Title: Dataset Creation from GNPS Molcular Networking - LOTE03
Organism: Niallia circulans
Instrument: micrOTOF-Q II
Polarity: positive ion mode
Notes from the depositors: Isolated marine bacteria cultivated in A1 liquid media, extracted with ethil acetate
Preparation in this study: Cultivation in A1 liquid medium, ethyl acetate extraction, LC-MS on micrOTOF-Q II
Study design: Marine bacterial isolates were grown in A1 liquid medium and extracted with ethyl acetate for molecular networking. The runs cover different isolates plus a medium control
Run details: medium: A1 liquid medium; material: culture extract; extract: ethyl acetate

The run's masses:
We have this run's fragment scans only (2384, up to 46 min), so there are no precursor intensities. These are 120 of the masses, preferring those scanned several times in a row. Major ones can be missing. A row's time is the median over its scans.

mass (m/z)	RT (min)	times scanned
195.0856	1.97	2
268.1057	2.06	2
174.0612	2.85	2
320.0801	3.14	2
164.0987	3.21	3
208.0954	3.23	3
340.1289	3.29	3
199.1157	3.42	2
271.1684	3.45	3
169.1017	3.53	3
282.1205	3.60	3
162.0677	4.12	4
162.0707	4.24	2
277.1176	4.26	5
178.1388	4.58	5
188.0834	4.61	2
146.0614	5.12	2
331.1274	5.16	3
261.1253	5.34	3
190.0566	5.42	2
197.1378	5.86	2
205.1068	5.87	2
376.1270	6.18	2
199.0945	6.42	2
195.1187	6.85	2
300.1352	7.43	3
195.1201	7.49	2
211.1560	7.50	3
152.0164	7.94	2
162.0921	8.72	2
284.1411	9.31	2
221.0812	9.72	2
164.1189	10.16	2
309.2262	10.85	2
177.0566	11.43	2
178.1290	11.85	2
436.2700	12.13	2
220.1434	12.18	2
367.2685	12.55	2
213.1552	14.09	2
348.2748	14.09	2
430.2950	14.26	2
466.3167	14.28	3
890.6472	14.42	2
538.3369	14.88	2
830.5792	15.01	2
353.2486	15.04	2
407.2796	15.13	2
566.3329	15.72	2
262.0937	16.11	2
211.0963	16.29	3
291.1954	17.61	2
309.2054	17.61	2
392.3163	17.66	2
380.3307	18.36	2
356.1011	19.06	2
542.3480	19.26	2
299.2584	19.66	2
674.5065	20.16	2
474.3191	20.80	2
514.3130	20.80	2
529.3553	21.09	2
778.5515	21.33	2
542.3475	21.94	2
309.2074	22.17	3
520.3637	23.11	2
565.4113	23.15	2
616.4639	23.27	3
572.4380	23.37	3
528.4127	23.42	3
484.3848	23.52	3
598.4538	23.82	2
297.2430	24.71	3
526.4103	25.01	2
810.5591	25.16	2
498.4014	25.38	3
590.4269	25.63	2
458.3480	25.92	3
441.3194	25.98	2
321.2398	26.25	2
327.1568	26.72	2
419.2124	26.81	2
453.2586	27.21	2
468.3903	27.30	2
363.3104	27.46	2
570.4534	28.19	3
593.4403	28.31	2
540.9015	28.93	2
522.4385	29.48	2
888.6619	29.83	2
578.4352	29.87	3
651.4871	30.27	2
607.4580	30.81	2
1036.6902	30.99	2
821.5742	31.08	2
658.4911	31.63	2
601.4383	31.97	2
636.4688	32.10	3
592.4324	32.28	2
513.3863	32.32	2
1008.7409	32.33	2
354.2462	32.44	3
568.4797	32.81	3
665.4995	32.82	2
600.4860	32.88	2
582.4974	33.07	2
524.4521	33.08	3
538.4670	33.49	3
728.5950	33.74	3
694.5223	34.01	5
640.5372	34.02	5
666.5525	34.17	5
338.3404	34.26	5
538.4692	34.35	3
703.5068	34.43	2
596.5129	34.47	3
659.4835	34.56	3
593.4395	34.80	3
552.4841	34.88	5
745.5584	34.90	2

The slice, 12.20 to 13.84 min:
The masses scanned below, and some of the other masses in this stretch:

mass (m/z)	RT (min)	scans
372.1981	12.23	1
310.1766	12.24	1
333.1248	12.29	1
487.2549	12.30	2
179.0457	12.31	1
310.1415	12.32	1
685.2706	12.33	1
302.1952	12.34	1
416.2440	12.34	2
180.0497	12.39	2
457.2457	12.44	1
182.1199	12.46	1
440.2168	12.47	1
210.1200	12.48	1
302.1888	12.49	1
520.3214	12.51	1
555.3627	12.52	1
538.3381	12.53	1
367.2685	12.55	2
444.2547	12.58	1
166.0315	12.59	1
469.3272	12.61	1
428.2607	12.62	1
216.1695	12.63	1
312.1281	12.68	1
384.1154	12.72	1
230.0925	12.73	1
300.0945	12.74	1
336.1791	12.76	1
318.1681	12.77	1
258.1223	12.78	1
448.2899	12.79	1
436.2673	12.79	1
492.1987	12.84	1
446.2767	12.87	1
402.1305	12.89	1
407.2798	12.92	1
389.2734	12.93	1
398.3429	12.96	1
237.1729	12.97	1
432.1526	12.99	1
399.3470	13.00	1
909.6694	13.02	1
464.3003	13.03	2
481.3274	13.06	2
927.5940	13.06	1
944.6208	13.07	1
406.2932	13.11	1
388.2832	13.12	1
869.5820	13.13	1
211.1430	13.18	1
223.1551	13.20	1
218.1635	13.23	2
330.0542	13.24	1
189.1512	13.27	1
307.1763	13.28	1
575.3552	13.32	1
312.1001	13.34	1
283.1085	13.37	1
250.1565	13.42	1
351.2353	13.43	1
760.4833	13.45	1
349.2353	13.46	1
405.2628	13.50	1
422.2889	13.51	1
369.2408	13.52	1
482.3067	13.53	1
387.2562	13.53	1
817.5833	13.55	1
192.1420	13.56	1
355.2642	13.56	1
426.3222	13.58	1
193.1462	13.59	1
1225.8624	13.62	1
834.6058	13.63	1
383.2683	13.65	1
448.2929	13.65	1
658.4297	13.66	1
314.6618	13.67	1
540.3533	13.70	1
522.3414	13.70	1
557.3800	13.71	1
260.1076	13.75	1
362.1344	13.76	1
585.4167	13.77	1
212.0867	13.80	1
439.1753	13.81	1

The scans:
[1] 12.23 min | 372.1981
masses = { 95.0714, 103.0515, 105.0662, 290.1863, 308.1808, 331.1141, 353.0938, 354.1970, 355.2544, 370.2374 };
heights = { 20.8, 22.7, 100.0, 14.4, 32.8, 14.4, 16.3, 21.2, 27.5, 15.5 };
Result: Neutral losses: CH2O2 + H2O to 308.1808.

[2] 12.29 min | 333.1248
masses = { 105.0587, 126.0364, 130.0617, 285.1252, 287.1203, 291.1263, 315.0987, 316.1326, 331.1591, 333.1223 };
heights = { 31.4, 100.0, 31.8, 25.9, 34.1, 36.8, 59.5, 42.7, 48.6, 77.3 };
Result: Neutral losses: CH2O2 to 287.1203.

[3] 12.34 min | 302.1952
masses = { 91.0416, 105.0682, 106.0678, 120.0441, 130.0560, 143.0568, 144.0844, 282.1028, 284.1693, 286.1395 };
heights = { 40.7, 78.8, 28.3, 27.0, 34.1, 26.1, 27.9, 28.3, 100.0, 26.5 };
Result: No confident match or formula.

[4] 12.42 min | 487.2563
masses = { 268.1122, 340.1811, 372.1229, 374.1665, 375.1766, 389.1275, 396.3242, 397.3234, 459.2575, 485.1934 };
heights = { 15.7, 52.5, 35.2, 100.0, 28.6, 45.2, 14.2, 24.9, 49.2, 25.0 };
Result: No confident match or formula.

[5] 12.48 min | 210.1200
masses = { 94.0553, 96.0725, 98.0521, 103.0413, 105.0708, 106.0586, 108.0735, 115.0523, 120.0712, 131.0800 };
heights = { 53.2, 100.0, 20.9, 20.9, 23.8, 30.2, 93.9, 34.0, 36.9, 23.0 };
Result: Unknown.

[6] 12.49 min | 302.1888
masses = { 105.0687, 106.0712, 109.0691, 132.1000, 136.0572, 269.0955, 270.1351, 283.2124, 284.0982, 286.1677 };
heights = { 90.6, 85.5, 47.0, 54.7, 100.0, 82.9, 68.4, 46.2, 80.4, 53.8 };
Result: Not annotated.

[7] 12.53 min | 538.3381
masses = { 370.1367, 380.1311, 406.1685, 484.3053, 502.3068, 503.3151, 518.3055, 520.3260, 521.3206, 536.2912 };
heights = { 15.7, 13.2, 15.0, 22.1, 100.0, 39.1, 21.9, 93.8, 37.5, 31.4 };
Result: Best ion formula, uncertain: C29H48NO8+. Some main peaks are unassigned, so the spectrum may be mixed.

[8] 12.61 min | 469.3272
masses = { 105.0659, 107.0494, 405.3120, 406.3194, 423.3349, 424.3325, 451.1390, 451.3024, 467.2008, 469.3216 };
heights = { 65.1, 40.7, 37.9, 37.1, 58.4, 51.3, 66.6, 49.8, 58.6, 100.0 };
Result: Neutral losses: CH2O2 + H2O to 405.3120.

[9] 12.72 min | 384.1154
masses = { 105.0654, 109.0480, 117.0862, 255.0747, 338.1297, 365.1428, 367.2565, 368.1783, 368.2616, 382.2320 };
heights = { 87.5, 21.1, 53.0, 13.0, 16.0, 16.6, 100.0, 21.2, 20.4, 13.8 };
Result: Neutral losses: C5H7NO3 to 255.0747. Small ions: 105.0654 C3H9N2O2+.

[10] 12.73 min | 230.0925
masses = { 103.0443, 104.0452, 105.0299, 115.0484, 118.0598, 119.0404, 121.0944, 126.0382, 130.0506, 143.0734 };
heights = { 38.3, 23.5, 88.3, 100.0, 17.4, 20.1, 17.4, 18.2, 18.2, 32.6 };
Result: Unassigned.

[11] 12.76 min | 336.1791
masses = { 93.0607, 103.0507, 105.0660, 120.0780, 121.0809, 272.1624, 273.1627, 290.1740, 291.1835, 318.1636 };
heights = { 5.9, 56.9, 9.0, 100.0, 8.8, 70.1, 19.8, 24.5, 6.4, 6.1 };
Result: Neutral losses: CH2O2 to 290.1740, CH2O2 + H2O to 272.1624.

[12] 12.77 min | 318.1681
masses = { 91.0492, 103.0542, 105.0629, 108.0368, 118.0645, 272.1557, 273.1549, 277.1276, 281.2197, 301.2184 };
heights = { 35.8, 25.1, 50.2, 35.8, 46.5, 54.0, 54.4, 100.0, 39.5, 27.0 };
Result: Small ions: 103.0542 C8H7+.

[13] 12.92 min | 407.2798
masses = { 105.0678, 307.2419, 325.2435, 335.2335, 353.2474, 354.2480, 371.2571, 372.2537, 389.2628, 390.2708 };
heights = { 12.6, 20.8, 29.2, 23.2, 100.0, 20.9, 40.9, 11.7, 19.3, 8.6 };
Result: C24H39O5+; most likely C24H38O5 as [M+H]+. No structure assigned. Likely class: Steroids and steroid derivatives. A better scan would help confirm this.
Fragment ions: m/z 307.2419 C23H31+; m/z 353.2474 C24H33O2+; m/z 371.2571 C24H35O3+
Chance of each structure for C24H38O5 [M+H]+: 3-alpha-7-beta-12-keto, CC(CCC(=O)O)C1CCC2C3C(O)CC4CC(O)CCC4(C)C3CC(=O)C12C: 6%; 3alpha,9alpha-Dihydroxy-11-oxo-5beta-cholan-24-oic Acid, CC(CCC(=O)O)C1CCC2C3CCC4CC(O)CCC4(C)C3(O)C(=O)CC12C: 4%; 7-Ketodeoxycholic acid, CC(CCC(=O)O)C1CCC2C3C(=O)CC4CC(O)CCC4(C)C3CC(O)C12C: 3%; none of these: 87%

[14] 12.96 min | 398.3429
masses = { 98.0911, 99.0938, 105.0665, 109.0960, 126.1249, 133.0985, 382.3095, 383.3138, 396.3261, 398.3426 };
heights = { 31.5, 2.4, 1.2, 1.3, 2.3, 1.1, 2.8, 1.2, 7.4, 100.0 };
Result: Ion formula C27H44NO+; adduct and structure open.

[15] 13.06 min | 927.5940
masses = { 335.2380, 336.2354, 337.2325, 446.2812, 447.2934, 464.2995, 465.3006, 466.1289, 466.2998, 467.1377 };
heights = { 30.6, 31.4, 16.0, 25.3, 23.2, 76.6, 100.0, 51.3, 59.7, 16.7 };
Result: C52H83N2O12+; most likely C26H41NO6 as [2M+H]+. No structure assigned. Likely class: Steroids and steroid derivatives. Another ion of the same compound would help confirm this.
Fragment ions: m/z 335.2380 C24H31O+; m/z 337.2325 C15H33N2O6+; m/z 464.2995 C26H42NO6+; m/z 465.3006 C30H41O4+; m/z 466.1289 C28H20NO6+; m/z 466.2998 C22H44NO9+

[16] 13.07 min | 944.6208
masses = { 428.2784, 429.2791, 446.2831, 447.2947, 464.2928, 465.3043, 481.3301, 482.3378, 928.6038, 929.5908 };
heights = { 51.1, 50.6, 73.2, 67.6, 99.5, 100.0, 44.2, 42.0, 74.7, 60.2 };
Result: Appears at about the same time as scan 15, and together they fit one molecule, C26H41NO6, as [2M+H]+ there and [2M+NH4]+ here. The ion is then C52H86N3O12+.
Fragment ions: m/z 447.2947 C23H43O8+; m/z 465.3043 C23H45O9+; m/z 482.3378 C29H44N3O3+; m/z 928.6038 C52H84N2O12+•

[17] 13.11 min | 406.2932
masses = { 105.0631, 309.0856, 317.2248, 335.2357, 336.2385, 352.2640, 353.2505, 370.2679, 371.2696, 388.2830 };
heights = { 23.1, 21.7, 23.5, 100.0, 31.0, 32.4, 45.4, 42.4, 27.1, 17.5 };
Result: Best ion formula, uncertain: C24H40NO4+.
Fragment ions: m/z 317.2248 C24H29+; m/z 335.2357 C24H31O+; m/z 352.2640 C24H34NO+; m/z 353.2505 C24H33O2+; m/z 388.2830 C24H38NO3+
Chance of each structure for C24H39NO4 [M+H]+: CC(CCC(N)=O)C1CCC2C3C(=O)CC4CC(O)CCC4(C)C3CC(O)C12C (in silico): 18%; none of these: 82%

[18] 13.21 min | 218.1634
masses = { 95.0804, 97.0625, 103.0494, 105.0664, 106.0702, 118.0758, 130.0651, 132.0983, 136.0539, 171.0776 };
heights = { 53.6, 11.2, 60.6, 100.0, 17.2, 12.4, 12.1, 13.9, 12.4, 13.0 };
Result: Small ions: 130.0651 C9H8N+.

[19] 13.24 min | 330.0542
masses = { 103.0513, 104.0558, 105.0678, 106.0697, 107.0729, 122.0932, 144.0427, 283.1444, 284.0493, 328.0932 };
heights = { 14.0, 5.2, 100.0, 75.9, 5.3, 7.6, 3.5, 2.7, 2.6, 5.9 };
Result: Best ion formula, uncertain: C15H12N3O4S+. A better scan would help confirm this.

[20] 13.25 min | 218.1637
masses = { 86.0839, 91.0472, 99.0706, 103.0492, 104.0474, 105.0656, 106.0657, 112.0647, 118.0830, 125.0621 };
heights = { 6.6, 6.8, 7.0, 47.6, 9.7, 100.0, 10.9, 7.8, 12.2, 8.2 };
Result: Not annotated.

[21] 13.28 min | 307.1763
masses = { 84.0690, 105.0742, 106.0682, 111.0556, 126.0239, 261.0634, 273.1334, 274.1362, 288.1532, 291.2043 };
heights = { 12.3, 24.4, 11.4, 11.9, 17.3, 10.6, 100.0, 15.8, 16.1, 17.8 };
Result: Small ions: 111.0556 C5H7N2O+.

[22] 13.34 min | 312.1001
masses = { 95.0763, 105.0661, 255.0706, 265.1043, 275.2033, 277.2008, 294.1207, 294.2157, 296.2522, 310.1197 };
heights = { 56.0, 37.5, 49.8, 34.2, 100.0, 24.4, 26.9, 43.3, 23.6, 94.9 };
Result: Unknown.

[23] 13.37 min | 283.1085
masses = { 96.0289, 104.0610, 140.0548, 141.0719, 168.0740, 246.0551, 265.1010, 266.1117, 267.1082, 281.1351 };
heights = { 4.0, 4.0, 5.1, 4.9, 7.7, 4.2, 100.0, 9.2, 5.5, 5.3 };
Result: Ranked ion formulas (unconfirmed): C14H20O4P+, score 0.64. If right, neutral C14H19O4P, [M+H]+.

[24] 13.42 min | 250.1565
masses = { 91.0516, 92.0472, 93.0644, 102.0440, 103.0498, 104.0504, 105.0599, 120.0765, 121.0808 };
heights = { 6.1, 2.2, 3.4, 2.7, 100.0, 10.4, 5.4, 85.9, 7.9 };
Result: Ranked ion formulas (unconfirmed): C13H20N3O2+, score 0.19. Small ions: 103.0498 C3H7N2O2+.

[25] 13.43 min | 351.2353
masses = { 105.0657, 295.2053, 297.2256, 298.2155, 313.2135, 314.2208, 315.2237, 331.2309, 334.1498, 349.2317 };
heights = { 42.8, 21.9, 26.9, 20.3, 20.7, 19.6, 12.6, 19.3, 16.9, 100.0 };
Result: Neutral losses: HF to 331.2309. Small ions: 105.0657 C3H9N2O2+.

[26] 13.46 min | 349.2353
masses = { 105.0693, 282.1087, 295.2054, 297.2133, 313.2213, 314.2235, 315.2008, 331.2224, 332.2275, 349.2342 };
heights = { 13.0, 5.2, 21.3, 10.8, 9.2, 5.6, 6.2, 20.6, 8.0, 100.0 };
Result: Ranked ion formulas (unconfirmed): C19H34NaO4+, score 0.10. Neutral losses: 3 H2O to 295.2054.

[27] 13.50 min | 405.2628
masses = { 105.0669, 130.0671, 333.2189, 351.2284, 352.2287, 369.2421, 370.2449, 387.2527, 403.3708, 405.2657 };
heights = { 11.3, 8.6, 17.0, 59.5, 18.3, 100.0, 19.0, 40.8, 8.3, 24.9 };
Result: C24H37O5+; most likely C24H36O5 as [M+H]+. No structure assigned. Likely class: Steroids and steroid derivatives.
Fragment ions: m/z 369.2421 C24H33O3+; m/z 387.2527 C24H35O4+; m/z 405.2657 C24H37O5+ (precursor)

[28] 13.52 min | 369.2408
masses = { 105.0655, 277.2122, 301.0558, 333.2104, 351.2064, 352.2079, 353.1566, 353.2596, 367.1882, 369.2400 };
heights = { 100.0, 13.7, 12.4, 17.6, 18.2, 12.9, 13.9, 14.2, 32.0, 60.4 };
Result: Comes out with scan 27, and the two masses fit one molecule, C24H36O5, as [M+H]+ there and [M+H-2H2O]+ here. That would make the ion C24H33O3+.

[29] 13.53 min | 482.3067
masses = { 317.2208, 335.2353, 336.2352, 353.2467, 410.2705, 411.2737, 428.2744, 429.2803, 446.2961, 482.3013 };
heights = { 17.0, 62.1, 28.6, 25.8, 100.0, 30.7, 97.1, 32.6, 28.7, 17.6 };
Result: Ranked ion formulas (unconfirmed): C23H49NO5PS+, score 0.22. Neutral losses: 3 H2O to 428.2744.

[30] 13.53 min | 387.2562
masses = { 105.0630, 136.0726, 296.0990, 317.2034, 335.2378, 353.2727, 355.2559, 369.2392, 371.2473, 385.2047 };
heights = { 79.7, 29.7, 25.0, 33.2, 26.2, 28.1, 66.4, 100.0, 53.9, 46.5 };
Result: No confident match or formula.

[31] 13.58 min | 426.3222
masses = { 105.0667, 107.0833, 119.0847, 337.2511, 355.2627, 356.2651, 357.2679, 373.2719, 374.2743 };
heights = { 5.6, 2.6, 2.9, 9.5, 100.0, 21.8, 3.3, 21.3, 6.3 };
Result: Tentative: cholic acid (C24H40O5, [M+NH4]+), C12(C)C(O)CC3C(C(O)CC4CC(O)CCC43C)C1CCC2C(C)CCC(=O)O, or a close isomer. (Steroids and steroid derivatives).
Fragment ions: m/z 337.2511 C24H33O+; m/z 355.2627 C24H35O2+; m/z 373.2719 C24H37O3+

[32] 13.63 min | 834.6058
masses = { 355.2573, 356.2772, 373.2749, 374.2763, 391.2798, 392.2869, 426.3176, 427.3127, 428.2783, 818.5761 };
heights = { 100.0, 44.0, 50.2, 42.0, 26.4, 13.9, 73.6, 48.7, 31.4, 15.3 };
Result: Elutes with scan 31, and the two masses fit one molecule, C24H40O5, as [M+NH4]+ there and [2M+NH4]+ here. The ion is then C48H84NO10+.

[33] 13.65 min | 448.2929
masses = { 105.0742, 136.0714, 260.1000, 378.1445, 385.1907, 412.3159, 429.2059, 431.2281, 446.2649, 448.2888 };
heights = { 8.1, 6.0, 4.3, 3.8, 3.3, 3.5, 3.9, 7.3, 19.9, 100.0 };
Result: Neutral losses: HCl to 412.3159.

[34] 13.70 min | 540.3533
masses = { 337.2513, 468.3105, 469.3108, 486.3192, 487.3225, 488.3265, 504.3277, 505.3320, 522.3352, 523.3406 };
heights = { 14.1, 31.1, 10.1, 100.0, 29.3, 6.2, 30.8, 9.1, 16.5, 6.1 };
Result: C29H50NO8+; most likely C29H49NO8 as [M+H]+. No structure assigned. Likely class: Steroids and steroid derivatives.
Fragment ions: m/z 468.3105 C29H42NO4+
Chance of each structure for C29H49NO8 [M+H]+: CC(CCC(=O)NCC(=O)OCC(O)CO)C1CCC2C3C(O)CC4CC(O)CCC4(C)C3CC(O)C12C (in silico): 21%; none of these: 79%

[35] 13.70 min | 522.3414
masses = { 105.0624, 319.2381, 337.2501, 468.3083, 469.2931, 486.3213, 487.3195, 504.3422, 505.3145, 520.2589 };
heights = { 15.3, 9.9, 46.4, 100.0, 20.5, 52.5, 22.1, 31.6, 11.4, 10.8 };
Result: Appears at about the same time as scan 34, and the two masses fit one molecule, C29H49NO8, as [M+H]+ there and [M+H-H2O]+ here. Without that clue: Neutral losses: NH3 to 505.3145, 2 H2O to 486.3213, 3 H2O to 468.3083.

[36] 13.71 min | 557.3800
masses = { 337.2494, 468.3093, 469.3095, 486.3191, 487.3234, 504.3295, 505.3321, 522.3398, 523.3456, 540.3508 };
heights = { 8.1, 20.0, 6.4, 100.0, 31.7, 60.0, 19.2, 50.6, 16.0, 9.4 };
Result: Comes out with scan 34, and together they fit one molecule, C29H49NO8, as [M+H]+ there and [M+NH4]+ here. That would make the ion C29H53N2O8+.
Fragment ions: m/z 337.2494 C19H33N2O3+; m/z 469.3095 C28H41N2O4+; m/z 504.3295 C29H46NO6+; m/z 522.3398 C29H48NO7+; m/z 540.3508 C29H50NO8+
Chance of each structure for C29H49NO8 [M+NH4]+: CC(CCC(=O)NCC(=O)OCC(O)CO)C1CCC2C3C(O)CC4CC(O)CCC4(C)C3CC(O)C12C (in silico): 21%; none of these: 79%

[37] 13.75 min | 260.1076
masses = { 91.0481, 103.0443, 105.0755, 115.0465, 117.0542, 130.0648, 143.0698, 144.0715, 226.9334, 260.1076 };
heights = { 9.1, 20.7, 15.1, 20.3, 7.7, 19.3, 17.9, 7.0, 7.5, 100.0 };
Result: Small ions: 117.0542 C5H9O3+.

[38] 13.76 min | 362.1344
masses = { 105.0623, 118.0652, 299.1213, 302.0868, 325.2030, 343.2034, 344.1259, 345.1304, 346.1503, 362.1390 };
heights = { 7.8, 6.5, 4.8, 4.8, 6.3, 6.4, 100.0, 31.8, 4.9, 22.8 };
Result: Ranked ion formulas (unconfirmed): C17H20N3O6+, score 0.55; C20H25ClNOS+, score 0.23. If right, neutral C17H19N3O6, [M+H]+. Assuming C17H20N3O6+: fragment formulas: 344.1259 C17H18N3O5+, 118.0652 C8H8N+. Neutral losses: H2O to 344.1259.

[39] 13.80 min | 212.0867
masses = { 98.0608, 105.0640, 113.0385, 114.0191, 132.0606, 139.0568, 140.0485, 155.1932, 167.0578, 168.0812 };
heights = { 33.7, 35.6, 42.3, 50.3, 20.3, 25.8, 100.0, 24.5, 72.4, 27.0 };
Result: Small ions: 98.0608 C5H8NO+.

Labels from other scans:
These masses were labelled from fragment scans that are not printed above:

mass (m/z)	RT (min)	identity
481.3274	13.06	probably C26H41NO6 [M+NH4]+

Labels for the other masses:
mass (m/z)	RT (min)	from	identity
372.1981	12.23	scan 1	unknown
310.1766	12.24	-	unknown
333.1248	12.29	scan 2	unknown
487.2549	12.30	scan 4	unknown
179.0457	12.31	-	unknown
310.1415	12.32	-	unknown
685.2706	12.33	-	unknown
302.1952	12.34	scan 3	unknown
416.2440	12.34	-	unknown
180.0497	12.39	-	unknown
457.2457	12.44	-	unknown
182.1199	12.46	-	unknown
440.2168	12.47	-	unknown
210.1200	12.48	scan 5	unknown
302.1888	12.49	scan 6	unknown
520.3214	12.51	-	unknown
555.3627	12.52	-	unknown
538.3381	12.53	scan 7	tentatively C29H48NO8+ (the spectrum may be mixed)
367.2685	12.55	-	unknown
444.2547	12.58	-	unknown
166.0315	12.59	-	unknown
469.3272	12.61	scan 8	unknown
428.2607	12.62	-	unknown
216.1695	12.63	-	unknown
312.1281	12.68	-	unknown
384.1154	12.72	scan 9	unknown
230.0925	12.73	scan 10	unknown
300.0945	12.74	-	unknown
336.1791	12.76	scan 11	unknown
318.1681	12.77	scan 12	unknown
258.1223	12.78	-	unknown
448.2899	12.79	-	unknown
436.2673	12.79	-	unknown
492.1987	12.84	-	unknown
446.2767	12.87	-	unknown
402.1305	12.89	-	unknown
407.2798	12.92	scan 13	probably C24H38O5 [M+H]+
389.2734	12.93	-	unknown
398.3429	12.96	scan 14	probably C27H44NO+
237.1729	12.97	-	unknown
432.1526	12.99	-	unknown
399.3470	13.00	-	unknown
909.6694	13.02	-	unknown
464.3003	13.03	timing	probably [M+H]+ of the molecule that gives 481.3274 (C26H41NO6)
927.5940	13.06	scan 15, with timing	probably [2M+H]+ of the molecule that gives 481.3274 (C26H41NO6)
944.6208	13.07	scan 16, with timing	probably [2M+NH4]+ of the molecule that gives 481.3274 (C26H41NO6)
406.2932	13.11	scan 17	tentatively C24H40NO4+
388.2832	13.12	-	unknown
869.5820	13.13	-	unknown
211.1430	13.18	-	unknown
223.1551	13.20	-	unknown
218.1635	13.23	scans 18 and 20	unknown
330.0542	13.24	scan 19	tentatively C15H12N3O4S+
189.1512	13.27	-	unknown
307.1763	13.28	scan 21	unknown
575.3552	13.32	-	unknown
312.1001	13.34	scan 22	unknown
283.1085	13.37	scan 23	unknown
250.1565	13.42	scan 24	unknown
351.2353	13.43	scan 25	unknown
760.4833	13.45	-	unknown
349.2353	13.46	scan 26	unknown
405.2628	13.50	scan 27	probably C24H36O5 [M+H]+
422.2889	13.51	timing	probably [M+NH4]+ of the molecule that gives 405.2628 (C24H36O5)
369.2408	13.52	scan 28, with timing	probably [M+H-2H2O]+ of the molecule that gives 405.2628 (C24H36O5)
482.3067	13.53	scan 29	unknown
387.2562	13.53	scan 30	unknown
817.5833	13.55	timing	probably [2M+H]+ of the molecule that gives 426.3222 (tentatively cholic acid or an isomer)
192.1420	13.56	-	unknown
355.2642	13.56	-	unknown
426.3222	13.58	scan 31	tentatively cholic acid or an isomer, C24H40O5 [M+NH4]+
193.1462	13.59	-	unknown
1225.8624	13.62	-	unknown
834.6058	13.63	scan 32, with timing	probably [2M+NH4]+ of the molecule that gives 426.3222 (tentatively cholic acid or an isomer)
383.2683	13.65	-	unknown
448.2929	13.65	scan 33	unknown
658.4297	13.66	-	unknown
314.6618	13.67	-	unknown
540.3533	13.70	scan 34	probably C29H49NO8 [M+H]+
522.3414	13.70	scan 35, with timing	probably [M+H-H2O]+ of the molecule that gives 540.3533 (C29H49NO8)
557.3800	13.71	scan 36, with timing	probably [M+NH4]+ of the molecule that gives 540.3533 (C29H49NO8)
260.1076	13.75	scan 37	unknown
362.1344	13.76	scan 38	unknown
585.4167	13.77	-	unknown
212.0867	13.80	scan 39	unknown
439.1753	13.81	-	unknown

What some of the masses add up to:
- At 13.06 min, 4 masses probably come from one molecule, C26H41NO6: 481.3274 [M+NH4]+, 464.3003 [M+H]+, 927.5940 [2M+H]+ and 944.6208 [2M+NH4]+.
- At 13.50 min, 3 masses probably come from one molecule, C24H36O5: 405.2628 [M+H]+, 422.2889 [M+NH4]+ and 369.2408 [M+H-2H2O]+.
- At 13.58 min, 3 masses probably come from one molecule, tentatively cholic acid or an isomer (C24H40O5): 426.3222 [M+NH4]+, 817.5833 [2M+H]+ and 834.6058 [2M+NH4]+.
- At 13.70 min, 3 masses probably come from one molecule, C29H49NO8: 540.3533 [M+H]+, 557.3800 [M+NH4]+ and 522.3414 [M+H-H2O]+.